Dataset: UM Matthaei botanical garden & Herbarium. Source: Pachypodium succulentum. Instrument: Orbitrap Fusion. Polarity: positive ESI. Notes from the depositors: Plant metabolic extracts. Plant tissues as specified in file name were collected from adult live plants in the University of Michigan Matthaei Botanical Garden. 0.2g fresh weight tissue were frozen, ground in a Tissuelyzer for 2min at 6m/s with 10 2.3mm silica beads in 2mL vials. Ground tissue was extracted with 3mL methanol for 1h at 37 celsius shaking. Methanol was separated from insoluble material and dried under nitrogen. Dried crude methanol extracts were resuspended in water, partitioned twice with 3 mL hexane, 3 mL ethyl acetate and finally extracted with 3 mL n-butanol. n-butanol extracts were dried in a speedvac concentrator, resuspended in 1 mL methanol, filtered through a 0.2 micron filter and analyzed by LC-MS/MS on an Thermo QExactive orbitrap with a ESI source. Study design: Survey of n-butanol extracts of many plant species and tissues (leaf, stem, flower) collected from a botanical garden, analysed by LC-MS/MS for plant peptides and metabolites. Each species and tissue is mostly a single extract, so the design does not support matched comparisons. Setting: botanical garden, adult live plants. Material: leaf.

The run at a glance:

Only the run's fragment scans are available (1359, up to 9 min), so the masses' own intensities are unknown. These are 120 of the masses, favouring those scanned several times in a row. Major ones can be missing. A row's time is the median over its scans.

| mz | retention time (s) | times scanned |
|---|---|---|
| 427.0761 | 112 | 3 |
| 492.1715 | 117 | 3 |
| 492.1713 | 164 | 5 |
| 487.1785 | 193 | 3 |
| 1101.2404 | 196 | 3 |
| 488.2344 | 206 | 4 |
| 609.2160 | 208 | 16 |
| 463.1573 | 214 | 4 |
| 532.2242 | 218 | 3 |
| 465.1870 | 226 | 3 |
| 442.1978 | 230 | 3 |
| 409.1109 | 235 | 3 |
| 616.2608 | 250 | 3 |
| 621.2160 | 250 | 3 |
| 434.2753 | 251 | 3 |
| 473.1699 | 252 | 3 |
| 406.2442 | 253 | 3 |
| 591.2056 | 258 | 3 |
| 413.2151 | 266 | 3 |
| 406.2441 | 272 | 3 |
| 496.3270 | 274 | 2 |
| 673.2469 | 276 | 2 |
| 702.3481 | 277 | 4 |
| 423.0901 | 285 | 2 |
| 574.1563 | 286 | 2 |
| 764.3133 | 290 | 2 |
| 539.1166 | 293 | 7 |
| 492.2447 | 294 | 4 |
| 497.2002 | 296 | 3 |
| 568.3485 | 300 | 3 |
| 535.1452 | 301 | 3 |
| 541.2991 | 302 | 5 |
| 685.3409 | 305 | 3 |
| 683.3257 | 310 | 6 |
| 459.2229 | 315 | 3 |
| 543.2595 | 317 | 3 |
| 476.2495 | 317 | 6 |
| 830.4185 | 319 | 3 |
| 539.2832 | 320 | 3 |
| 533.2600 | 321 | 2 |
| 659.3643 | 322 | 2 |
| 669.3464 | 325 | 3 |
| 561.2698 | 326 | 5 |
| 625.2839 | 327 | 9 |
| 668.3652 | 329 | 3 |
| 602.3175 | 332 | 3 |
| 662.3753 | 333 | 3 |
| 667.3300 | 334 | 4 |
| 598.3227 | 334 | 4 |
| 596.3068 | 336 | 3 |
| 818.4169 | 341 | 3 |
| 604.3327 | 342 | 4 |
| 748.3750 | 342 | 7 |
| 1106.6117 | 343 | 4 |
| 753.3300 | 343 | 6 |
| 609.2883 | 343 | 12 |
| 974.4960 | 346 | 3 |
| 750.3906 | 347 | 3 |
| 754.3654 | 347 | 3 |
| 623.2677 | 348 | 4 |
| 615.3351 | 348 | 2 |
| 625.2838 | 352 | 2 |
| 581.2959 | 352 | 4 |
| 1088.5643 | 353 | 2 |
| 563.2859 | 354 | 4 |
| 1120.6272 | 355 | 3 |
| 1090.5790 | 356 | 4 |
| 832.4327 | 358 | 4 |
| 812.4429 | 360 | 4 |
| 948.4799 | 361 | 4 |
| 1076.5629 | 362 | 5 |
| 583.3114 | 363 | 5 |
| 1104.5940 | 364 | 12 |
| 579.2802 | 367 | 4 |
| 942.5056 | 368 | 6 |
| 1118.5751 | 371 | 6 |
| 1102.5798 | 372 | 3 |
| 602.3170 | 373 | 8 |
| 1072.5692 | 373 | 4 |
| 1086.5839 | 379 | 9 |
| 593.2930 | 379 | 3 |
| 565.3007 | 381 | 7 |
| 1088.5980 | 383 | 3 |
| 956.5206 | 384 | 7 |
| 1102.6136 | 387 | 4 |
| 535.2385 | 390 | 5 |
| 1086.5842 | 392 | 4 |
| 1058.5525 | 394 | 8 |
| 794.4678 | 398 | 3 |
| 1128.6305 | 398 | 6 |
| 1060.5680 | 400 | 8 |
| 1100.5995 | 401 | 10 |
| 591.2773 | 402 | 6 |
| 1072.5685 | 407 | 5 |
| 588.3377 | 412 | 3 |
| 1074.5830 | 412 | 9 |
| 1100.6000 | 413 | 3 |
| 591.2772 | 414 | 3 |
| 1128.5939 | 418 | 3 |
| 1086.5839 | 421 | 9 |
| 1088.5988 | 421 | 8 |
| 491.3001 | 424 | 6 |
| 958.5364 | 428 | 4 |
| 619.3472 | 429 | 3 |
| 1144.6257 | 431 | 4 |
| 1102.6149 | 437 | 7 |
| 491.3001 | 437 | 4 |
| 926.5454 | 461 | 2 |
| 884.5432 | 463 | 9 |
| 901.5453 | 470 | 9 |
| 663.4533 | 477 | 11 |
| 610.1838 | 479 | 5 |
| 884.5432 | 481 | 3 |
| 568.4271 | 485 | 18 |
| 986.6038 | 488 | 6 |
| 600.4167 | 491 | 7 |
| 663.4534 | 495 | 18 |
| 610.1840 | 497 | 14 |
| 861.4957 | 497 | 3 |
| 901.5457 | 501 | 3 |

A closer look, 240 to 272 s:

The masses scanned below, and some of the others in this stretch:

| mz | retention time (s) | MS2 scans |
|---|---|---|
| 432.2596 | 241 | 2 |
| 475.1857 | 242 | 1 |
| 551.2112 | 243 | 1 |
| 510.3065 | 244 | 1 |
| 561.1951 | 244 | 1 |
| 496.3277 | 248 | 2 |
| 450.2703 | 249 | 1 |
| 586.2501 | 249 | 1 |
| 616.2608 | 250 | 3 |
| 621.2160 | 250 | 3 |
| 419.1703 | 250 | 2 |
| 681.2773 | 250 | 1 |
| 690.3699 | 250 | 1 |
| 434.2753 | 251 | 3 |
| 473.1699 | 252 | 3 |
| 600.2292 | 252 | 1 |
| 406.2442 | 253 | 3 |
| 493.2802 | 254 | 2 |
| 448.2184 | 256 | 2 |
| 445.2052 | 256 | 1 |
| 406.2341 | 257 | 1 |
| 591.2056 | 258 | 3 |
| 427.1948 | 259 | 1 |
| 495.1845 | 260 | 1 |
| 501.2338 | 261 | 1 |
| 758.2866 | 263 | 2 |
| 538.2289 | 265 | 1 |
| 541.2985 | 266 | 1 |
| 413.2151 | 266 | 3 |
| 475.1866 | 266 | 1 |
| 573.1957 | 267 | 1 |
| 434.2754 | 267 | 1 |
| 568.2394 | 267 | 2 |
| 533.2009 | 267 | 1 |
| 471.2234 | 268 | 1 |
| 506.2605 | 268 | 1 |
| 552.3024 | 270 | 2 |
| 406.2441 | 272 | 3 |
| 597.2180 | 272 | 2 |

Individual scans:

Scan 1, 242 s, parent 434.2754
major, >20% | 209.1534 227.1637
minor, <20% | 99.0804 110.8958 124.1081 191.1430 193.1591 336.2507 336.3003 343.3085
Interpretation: Peaks explained: 227.1637 C13H23O3+, 209.1534 C13H21O2+, 191.1430 C13H19O+. C21H40NO8+; most likely C21H36O8 as [M+NH4]+. No structure assigned.

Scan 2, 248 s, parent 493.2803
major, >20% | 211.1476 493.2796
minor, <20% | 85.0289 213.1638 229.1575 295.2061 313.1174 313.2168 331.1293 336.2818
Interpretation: Mass differences fit C6H12O6 to 313.2168. The ion is C27H41O8+. Likely class: Steroids and steroid derivatives. This scan alone may not settle the call.

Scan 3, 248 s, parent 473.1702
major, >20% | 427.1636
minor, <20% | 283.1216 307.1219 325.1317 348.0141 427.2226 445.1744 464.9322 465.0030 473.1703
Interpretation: Mass differences fit CO to 445.1744, CH2O2 to 427.1636. Ranked ion formulas (unconfirmed): C27H25N2O6+, score 0.79. The first would be C27H24N2O6 as [M+H]+. Under C27H25N2O6+: fragments: 445.1744 C26H25N2O5+, 427.1636 C26H23N2O4+, 307.1219 C22H15N2+. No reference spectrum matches.

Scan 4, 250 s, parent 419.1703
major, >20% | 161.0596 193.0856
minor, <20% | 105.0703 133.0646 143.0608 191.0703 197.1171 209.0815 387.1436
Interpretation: Fragment formulas: 193.0856 C11H13O3+, 191.0703 C11H11O3+, 161.0596 C10H9O2+, 133.0646 C9H9O+. The ion is C22H27O8+.
Chance of each structure: COc1cc(C(O)C(CO)Oc2c(OC)cc(C=CCO)cc2OC)cc(OC)c1O as [M+H-H2O]+, p=0.09 | syringaresinol, COc1cc(C2OCC3C(c4cc(OC)c(O)c(OC)c4)OCC23)cc(OC)c1O as [M+H]+, p=0.06 | something else, p=0.85

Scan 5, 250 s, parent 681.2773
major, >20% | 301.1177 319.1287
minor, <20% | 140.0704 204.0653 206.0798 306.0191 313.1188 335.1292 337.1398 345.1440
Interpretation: Ranked ion formulas (unconfirmed): C37H42N2NaO9+, score 0.16. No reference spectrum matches.

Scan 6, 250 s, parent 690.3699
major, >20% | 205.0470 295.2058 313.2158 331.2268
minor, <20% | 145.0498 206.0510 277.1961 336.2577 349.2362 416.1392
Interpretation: Fragments: 331.2268 C21H31O3+, 313.2158 C21H29O2+. C33H56NO14+; most likely C33H52O14 as [M+NH4]+. No structure assigned. Likely class: Steroids and steroid derivatives.

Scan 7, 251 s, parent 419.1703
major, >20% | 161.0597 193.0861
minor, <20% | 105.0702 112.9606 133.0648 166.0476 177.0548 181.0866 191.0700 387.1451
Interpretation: Assigned ions: 193.0861 C11H13O3+, 191.0700 C11H11O3+, 161.0597 C10H9O2+, 133.0648 C9H9O+. The ion is C22H27O8+.
Chance of each structure: COc1cc(C(O)C(CO)Oc2c(OC)cc(C=CCO)cc2OC)cc(OC)c1O as [M+H-H2O]+, p=0.09 | syringaresinol, COc1cc(C2OCC3C(c4cc(OC)c(O)c(OC)c4)OCC23)cc(OC)c1O as [M+H]+, p=0.06 | something else, p=0.85

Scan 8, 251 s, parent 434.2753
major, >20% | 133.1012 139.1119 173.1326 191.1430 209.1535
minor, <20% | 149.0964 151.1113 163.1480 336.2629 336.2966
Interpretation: Assigned product ions: 209.1535 C13H21O2+, 191.1430 C13H19O+. C21H40NO8+; most likely C21H36O8 as [M+NH4]+. No structure assigned.

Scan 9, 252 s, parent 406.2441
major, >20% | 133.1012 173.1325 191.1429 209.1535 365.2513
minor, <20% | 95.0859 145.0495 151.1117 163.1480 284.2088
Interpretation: Assigned ions: 209.1535 C13H21O2+, 191.1429 C13H19O+, 173.1325 C13H17+, 163.1480 C12H19+, 151.1117 C10H15O+, 133.1012 C10H13+. C19H36NO8+; most likely C19H32O8 as [M+NH4]+. No structure assigned. Likely class: Prenol lipids.
Chance of each structure for C19H32O8 [M+NH4]+: CC(=O)CCC1=C(C)C(OC2OC(CO)C(O)C(O)C2O)C(O)CC1(C)C, p=0.06 | Icariside B8, CC(=O)CCC1=C(C)C(O)C(OC2OC(CO)C(O)C(O)C2O)CC1(C)C, p=0.06 | CC(=O)CCC1C(C)=CC(OC2OC(CO)C(O)C(O)C2O)C(O)C1(C)C, p=0.03 | something else, p=0.85

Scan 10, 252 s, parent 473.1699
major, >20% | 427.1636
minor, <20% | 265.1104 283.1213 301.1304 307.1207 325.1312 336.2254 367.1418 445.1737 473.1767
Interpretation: Mass differences fit CH2O2 to 427.1636. Ranked ion formulas (unconfirmed): C19H29N4O8S+, score 0.18. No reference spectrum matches.

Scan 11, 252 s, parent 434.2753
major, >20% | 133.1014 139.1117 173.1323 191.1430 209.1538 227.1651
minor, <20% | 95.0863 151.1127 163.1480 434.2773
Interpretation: Assigned product ions: 191.1430 C13H19O+, 133.1014 C10H13+. C21H40NO8+; most likely C21H36O8 as [M+NH4]+. No structure assigned.

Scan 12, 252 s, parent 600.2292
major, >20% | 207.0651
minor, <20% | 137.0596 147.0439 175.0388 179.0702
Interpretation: Best ion formula, uncertain: C27H38NO14+. This scan alone may not settle the call.

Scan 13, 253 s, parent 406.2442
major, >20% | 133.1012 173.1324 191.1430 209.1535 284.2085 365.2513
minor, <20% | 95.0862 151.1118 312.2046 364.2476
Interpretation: Fragment formulas: 209.1535 C13H21O2+, 191.1430 C13H19O+, 173.1324 C13H17+, 151.1118 C10H15O+, 133.1012 C10H13+, 95.0862 C7H11+. C19H36NO8+; most likely C19H32O8 as [M+NH4]+. No structure assigned. Likely class: Prenol lipids.
Chance of each structure for C19H32O8 [M+NH4]+: CC(=O)CCC1=C(C)C(OC2OC(CO)C(O)C(O)C2O)C(O)CC1(C)C, p=0.06 | Icariside B8, CC(=O)CCC1=C(C)C(O)C(OC2OC(CO)C(O)C(O)C2O)CC1(C)C, p=0.06 | CC(=O)CCC1C(C)=CC(OC2OC(CO)C(O)C(O)C2O)C(O)C1(C)C, p=0.03 | something else, p=0.85

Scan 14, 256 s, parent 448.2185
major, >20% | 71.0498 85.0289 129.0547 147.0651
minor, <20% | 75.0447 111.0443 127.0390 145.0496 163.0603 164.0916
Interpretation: Assigned product ions: 129.0547 C6H9O3+, 85.0289 C4H5O2+. Tentatively CC1OC(OC2C(O)C(CO)OC(OCCc3ccccc3)C2O)C(O)C(O)C1O or a related isomer (C20H30O10, [M+NH4]+). Likely class: Organooxygen compounds.

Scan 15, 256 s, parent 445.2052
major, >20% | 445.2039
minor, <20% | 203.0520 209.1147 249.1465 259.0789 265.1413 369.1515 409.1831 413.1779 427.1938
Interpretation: Mass differences fit H2O to 427.1938, CH4O to 413.1779, 2 H2O to 409.1831, C6H12O6 to 265.1413. Assigned ions: 427.1938 C19H32NaO9+, 265.1413 C13H22NaO4+, 249.1465 C13H22NaO3+, 209.1147 C10H18NaO3+. Best ion formula, uncertain: C19H34NaO10+.

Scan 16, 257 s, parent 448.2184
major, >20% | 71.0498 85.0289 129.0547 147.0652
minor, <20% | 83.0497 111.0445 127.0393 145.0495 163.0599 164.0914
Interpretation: Assigned product ions: 129.0547 C6H9O3+, 85.0289 C4H5O2+. Tentatively CC1OC(OC2C(O)C(CO)OC(OCCc3ccccc3)C2O)C(O)C(O)C1O or a related isomer (C20H30O10, [M+NH4]+). Likely class: Organooxygen compounds.

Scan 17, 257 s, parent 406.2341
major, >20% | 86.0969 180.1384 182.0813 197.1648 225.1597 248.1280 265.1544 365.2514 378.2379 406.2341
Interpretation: Assigned product ions: 265.1544 C14H21N2O3+, 225.1597 C12H21N2O2+, 86.0969 C5H12N+. C21H32N3O5+; most likely C21H31N3O5 as [M+H]+. No structure assigned. Likely class: Carboxylic acids and derivatives.

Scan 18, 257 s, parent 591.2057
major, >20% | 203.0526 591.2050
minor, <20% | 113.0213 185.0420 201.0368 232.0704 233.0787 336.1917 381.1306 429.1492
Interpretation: Fragments: 381.1306 C20H22NaO6+, 203.0526 C6H12NaO6+, 201.0368 C6H10NaO6+, 185.0420 C6H10NaO5+, 113.0213 C3H6NaO3+. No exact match. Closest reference: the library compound, COc1ccc(C(OC2OC(CO)C(O)C(O)C2O)C(CO)Oc2ccc(C=CCO)cc2OC)cc1O ([M+Na]+ 561.1942), shifted by +30.0106 (+CH2O). Likely C27H36O13, observed as [M+Na]+. The link is tentative.

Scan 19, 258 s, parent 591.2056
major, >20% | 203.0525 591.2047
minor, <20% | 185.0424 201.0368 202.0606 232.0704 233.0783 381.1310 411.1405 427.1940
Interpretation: Fragments: 381.1310 C20H22NaO6+, 203.0525 C6H12NaO6+, 201.0368 C6H10NaO6+. Level 3: related to the [M+Na]+ ion of a known compound, COc1ccc(C(OC2OC(CO)C(O)C(O)C2O)C(CO)Oc2ccc(C=CCO)cc2OC)cc1O, with +CH2O (+30.0106 Da). Ion C27H36NaO13+, neutral C27H36O13. The formula is firmer than the structure.

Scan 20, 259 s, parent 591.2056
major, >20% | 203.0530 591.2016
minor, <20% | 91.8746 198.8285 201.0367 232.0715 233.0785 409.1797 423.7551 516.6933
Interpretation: Ranked ion formulas (unconfirmed): C27H36NaO13+, score 0.45. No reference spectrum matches.

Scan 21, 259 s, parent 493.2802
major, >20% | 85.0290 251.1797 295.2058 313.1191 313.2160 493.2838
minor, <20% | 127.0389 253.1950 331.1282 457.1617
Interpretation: Fragment formulas: 313.2160 C21H29O2+, 295.2058 C21H27O+, 85.0290 C4H5O2+. The ion is C27H41O8+. Likely class: Steroids and steroid derivatives.

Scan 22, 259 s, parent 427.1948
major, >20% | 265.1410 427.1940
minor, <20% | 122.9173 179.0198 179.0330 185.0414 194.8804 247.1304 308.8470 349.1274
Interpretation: Fragment formulas: 265.1410 C13H22NaO4+, 247.1304 C13H20NaO3+, 185.0414 C6H10NaO5+, 179.0198 C5H7O7+. C19H32NaO9+; most likely C19H32O9 as [M+Na]+. No structure assigned.

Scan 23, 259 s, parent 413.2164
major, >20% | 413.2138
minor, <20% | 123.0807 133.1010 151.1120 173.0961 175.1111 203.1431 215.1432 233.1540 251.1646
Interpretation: Mass differences fit C6H10O5 to 251.1646, C6H12O6 to 233.1540. Ranked ion formulas (unconfirmed): C21H33O8+, score 0.72. The first would be C21H32O8 as [M+H]+. Under C21H33O8+: fragments: 251.1646 C15H23O3+, 233.1540 C15H21O2+, 215.1432 C15H19O+, 203.1431 C14H19O+, 175.1111 C12H15O+, 151.1120 C10H15O+. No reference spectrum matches.

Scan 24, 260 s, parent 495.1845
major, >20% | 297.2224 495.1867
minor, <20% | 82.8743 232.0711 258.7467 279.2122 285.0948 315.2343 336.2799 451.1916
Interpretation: Best ion formula, uncertain: C22H32NaO11+.

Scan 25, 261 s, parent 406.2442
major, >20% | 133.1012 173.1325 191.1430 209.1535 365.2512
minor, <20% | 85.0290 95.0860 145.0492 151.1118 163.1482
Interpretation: Assigned product ions: 209.1535 C13H21O2+, 191.1430 C13H19O+, 173.1325 C13H17+, 163.1482 C12H19+, 151.1118 C10H15O+, 133.1012 C10H13+. C19H36NO8+; most likely C19H32O8 as [M+NH4]+. No structure assigned. Likely class: Prenol lipids.
Chance of each structure for C19H32O8 [M+NH4]+: CC(=O)CCC1=C(C)C(OC2OC(CO)C(O)C(O)C2O)C(O)CC1(C)C, p=0.06 | Icariside B8, CC(=O)CCC1=C(C)C(O)C(OC2OC(CO)C(O)C(O)C2O)CC1(C)C, p=0.06 | CC(=O)CCC1C(C)=CC(OC2OC(CO)C(O)C(O)C2O)C(O)C1(C)C, p=0.03 | something else, p=0.85

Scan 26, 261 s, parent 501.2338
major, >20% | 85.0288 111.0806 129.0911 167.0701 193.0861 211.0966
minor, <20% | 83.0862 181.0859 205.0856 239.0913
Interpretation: C25H33N4O7+; most likely C25H32N4O7 as [M+H]+. No structure assigned. This scan alone may not settle the call.
Chance of each structure for C25H32N4O7 [M+H]+: CC(O)C(N)C(=O)NC(Cc1ccccc1)C(=O)NC(Cc1ccccc1)C(=O)NC(CO)C(=O)O (in silico), p=0.17 | something else, p=0.83

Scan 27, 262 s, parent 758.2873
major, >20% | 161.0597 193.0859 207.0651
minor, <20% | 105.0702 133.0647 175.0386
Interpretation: Assigned product ions: 207.0651 C11H11O4+, 193.0859 C11H13O3+, 175.0386 C10H7O3+, 161.0597 C10H9O2+. C34H48NO18+; most likely C34H44O18 as [M+NH4]+. No structure assigned.

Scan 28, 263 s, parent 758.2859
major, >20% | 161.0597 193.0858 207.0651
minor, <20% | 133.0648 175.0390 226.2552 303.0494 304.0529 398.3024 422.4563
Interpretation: Assigned ions: 207.0651 C11H11O4+, 161.0597 C10H9O2+. C34H48NO18+; most likely C34H44O18 as [M+NH4]+. No structure assigned.

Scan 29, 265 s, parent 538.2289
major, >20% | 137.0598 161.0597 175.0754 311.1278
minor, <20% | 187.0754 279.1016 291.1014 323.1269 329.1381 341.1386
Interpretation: Assigned product ions: 311.1278 C19H19O4+, 137.0598 C8H9O2+. [M+NH4]+ of C26H32O11. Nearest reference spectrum Dehydrodiconiferyl alcohol 4-O-beta-D-glucopyranoside, COc1cc(C2Oc3c(OC)cc(C=CCO)cc3C2CO)ccc1OC1OC(CO)C(O)C(O)C1O; the fit is partial, so an isomer is as likely. Class: 2-arylbenzofuran flavonoids.

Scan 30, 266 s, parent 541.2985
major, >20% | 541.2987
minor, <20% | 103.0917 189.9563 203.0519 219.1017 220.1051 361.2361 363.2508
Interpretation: Mass differences fit C6H12O6 to 361.2361. C26H46NaO10+; most likely C26H46O10 as [M+Na]+. No structure assigned. This scan alone may not settle the call.

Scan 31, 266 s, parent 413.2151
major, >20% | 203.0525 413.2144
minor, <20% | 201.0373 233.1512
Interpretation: Fragment formulas: 233.1512 C13H22NaO2+, 203.0525 C6H12NaO6+. The ion is C19H34NaO8+.

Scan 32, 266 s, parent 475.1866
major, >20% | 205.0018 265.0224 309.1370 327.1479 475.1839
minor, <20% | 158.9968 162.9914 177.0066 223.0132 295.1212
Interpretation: Best ion formula, uncertain: C27H27N2O6+. This scan alone may not settle the call.

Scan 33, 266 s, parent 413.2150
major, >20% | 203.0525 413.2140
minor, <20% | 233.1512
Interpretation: Fragment formulas: 233.1512 C13H22NaO2+, 203.0525 C6H12NaO6+. The ion is C19H34NaO8+.

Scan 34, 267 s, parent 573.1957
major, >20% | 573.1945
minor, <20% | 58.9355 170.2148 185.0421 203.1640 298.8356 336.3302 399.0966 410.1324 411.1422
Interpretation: Mass differences fit C6H10O5 to 411.1422. C27H34NaO12+; most likely C27H34O12 as [M+Na]+. No structure assigned. This scan alone may not settle the call.
Chance of each structure for C27H34O12 [M+Na]+: Tracheloside, COc1ccc(CC2COC(=O)C2(O)Cc2ccc(OC3OC(CO)C(O)C(O)C3O)c(OC)c2)cc1OC, p=0.09 | Eucommin A, COc1cc(C2OCC3C(c4cc(OC)c(OC5OC(CO)C(O)C(O)C5O)c(OC)c4)OCC23)ccc1O, p=0.04 | something else, p=0.87

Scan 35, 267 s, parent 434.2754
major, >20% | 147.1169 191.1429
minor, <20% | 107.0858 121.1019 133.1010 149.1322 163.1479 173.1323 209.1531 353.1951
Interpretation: Fragment formulas: 191.1429 C13H19O+, 147.1169 C11H15+. C21H40NO8+; most likely C21H36O8 as [M+NH4]+. No structure assigned. Likely class: Prenol lipids.
Chance of each structure for C21H36O8 [M+NH4]+: COC1OC(COC2(C)CCCC(C)(C)C2(O)C=CC(C)=O)C(OC)C(O)C1O, p=0.07 | CCOC(C)C=CC1=C(C)C(O)C(OC2OC(CO)C(O)C(O)C2O)CC1(C)C (in silico), p=0.05 | something else, p=0.88

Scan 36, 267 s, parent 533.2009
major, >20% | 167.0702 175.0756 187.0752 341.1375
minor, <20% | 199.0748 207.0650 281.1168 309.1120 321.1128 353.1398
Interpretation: Mass differences fit C6H12O6 to 353.1398. Fragments: 341.1375 C20H21O5+, 321.1128 C20H17O4+, 207.0650 C11H11O4+, 187.0752 C12H11O2+, 175.0756 C11H11O2+, 167.0702 C9H11O3+. Tentatively COc1cc(C2Oc3c(OC)cc(C=CCO)cc3C2COC2OC(CO)C(O)C(O)C2O)cc(OC)c1O or a related isomer (C27H34O12, [M+H-H2O]+). Likely class: 2-arylbenzofuran flavonoids.

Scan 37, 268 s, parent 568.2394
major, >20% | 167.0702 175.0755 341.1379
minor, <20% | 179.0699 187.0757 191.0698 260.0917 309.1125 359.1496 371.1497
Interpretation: Elutes with scan 36, and the two masses fit one molecule, C27H34O12, as [M+H-H2O]+ there and [M+NH4]+ here. Going by this scan only: Fragments: 341.1379 C20H21O5+, 167.0702 C9H11O3+. Tentatively Scorzonoside, COc1cc(C2Oc3c(OC)cc(C=CCO)cc3C2CO)cc(OC)c1OC1OC(CO)C(O)C(O)C1O or a related isomer (C27H34O12, [M+NH4]+). Likely class: 2-arylbenzofuran flavonoids.
Chance of each structure for C27H34O12 [M+NH4]+: Scorzonoside, COc1cc(C2Oc3c(OC)cc(C=CCO)cc3C2CO)cc(OC)c1OC1OC(CO)C(O)C(O)C1O, p=0.13 | COc1cc(C2Oc3c(OC)cc(C=CCO)cc3C2COC2OC(CO)C(O)C(O)C2O)cc(OC)c1O, p=0.04 | something else, p=0.83

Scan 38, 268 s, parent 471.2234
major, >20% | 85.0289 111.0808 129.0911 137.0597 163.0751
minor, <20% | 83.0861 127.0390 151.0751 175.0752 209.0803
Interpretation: Best ion formula, uncertain: C24H31N4O6+. This scan alone may not settle the call.

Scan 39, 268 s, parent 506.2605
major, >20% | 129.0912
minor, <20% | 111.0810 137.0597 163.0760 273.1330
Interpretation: Ranked ion formulas (unconfirmed): C23H40NO11+, score 0.81. The first would be C23H36O11 as [M+NH4]+. Under C23H40NO11+: fragments: 137.0597 C8H9O2+, 129.0912 C7H13O2+, 111.0810 C7H11O+. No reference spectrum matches.

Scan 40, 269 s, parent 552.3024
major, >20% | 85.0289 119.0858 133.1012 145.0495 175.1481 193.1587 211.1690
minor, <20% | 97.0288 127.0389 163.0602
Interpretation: Assigned ions: 211.1690 C13H23O2+, 175.1481 C13H19+, 145.0495 C6H9O4+, 85.0289 C4H5O2+. C25H46NO12+; most likely C25H42O12 as [M+NH4]+. No structure assigned.
Chance of each structure for C25H42O12 [M+NH4]+: 3-hydroxy-beta-ionol 3-[glucosyl-(1->6)-glucoside], CC1=C(C=CC(C)O)C(C)(C)CC(OC2OC(COC3OC(CO)C(O)C(O)C3O)C(O)C(O)C2O)C1, p=0.11 | something else, p=0.89

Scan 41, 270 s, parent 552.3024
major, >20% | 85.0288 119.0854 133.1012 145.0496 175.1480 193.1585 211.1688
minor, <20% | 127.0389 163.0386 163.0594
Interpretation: C25H46NO12+; most likely C25H42O12 as [M+NH4]+. No structure assigned. This scan alone may not settle the call.

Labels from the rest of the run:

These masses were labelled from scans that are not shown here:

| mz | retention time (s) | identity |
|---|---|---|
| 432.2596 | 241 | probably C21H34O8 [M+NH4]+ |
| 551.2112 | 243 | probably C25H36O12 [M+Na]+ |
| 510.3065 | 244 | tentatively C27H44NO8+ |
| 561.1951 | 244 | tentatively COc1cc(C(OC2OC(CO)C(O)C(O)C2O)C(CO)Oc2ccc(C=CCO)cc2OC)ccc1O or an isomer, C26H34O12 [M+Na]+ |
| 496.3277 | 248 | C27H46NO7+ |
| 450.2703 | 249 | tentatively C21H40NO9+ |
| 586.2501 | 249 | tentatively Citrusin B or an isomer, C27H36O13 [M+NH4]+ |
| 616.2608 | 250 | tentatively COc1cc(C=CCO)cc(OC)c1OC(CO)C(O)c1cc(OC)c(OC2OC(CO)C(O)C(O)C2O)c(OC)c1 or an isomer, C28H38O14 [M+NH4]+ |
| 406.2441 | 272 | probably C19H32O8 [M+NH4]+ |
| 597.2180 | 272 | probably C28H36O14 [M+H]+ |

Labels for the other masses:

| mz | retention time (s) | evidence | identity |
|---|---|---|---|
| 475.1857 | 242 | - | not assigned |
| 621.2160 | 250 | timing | probably [M+Na]+ of the molecule that gives 616.2608 (C28H38O14) |
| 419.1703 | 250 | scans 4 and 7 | C22H27O8+ |
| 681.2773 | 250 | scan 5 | not assigned |
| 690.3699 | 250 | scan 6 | probably C33H52O14 [M+NH4]+ |
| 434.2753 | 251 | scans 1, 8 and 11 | probably C21H36O8 [M+NH4]+ |
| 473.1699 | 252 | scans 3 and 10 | not assigned |
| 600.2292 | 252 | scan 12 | tentatively C27H38NO14+ |
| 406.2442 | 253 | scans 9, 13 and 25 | probably C19H32O8 [M+NH4]+ |
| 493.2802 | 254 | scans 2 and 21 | probably C27H41O8+ |
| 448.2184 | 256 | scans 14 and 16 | tentatively CC1OC(OC2C(O)C(CO)OC(OCCc3ccccc3)C2O)C(O)C(O)C1O or an isomer, C20H30O10 [M+NH4]+ |
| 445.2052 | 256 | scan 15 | tentatively C19H34NaO10+ |
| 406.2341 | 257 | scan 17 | probably C21H31N3O5 [M+H]+ |
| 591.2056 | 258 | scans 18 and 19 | probably C27H36O13 [M+Na]+ |
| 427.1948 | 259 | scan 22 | probably C19H32O9 [M+Na]+ |
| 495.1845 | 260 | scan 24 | tentatively C22H32NaO11+ |
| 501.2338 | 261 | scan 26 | probably C25H32N4O7 [M+H]+ |
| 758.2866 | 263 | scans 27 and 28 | probably C34H44O18 [M+NH4]+ |
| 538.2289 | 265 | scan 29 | tentatively Dehydrodiconiferyl alcohol 4-O-beta-D-glucopyranoside or an isomer, C26H32O11 [M+NH4]+ |
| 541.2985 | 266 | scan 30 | probably C26H46O10 [M+Na]+ |
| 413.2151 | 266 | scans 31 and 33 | C19H34NaO8+ |
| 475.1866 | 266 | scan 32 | tentatively C27H27N2O6+ |
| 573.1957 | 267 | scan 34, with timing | probably [M+Na]+ of the molecule that gives 568.2394 (tentatively Scorzonoside or an isomer) |
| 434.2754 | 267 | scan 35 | probably C21H36O8 [M+NH4]+ |
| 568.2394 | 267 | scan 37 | tentatively Scorzonoside or an isomer, C27H34O12 [M+NH4]+ |
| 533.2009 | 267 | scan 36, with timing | tentatively COc1cc(C2Oc3c(OC)cc(C=CCO)cc3C2COC2OC(CO)C(O)C(O)C2O)cc(OC)c1O or an isomer, C27H34O12 [M+H-H2O]+, though it may just be [M+H-H2O]+ of the molecule that gives 568.2394 (tentatively Scorzonoside or an isomer) |
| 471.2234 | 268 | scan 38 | tentatively C24H31N4O6+ |
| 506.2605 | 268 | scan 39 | not assigned |
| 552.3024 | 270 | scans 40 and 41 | probably C25H42O12 [M+NH4]+ |

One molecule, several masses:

- At 250 s, 2 masses probably come from one molecule, tentatively COc1cc(C=CCO)cc(OC)c1OC(CO)C(O)c1cc(OC)c(OC2OC(CO)C(O)C(O)C2O)c(OC)c1 or an isomer (C28H38O14): 616.2608 [M+NH4]+ and 621.2160 [M+Na]+.
- At 267 s, 2 masses probably come from one molecule, tentatively Scorzonoside or an isomer (C27H34O12): 568.2394 [M+NH4]+ and 573.1957 [M+Na]+.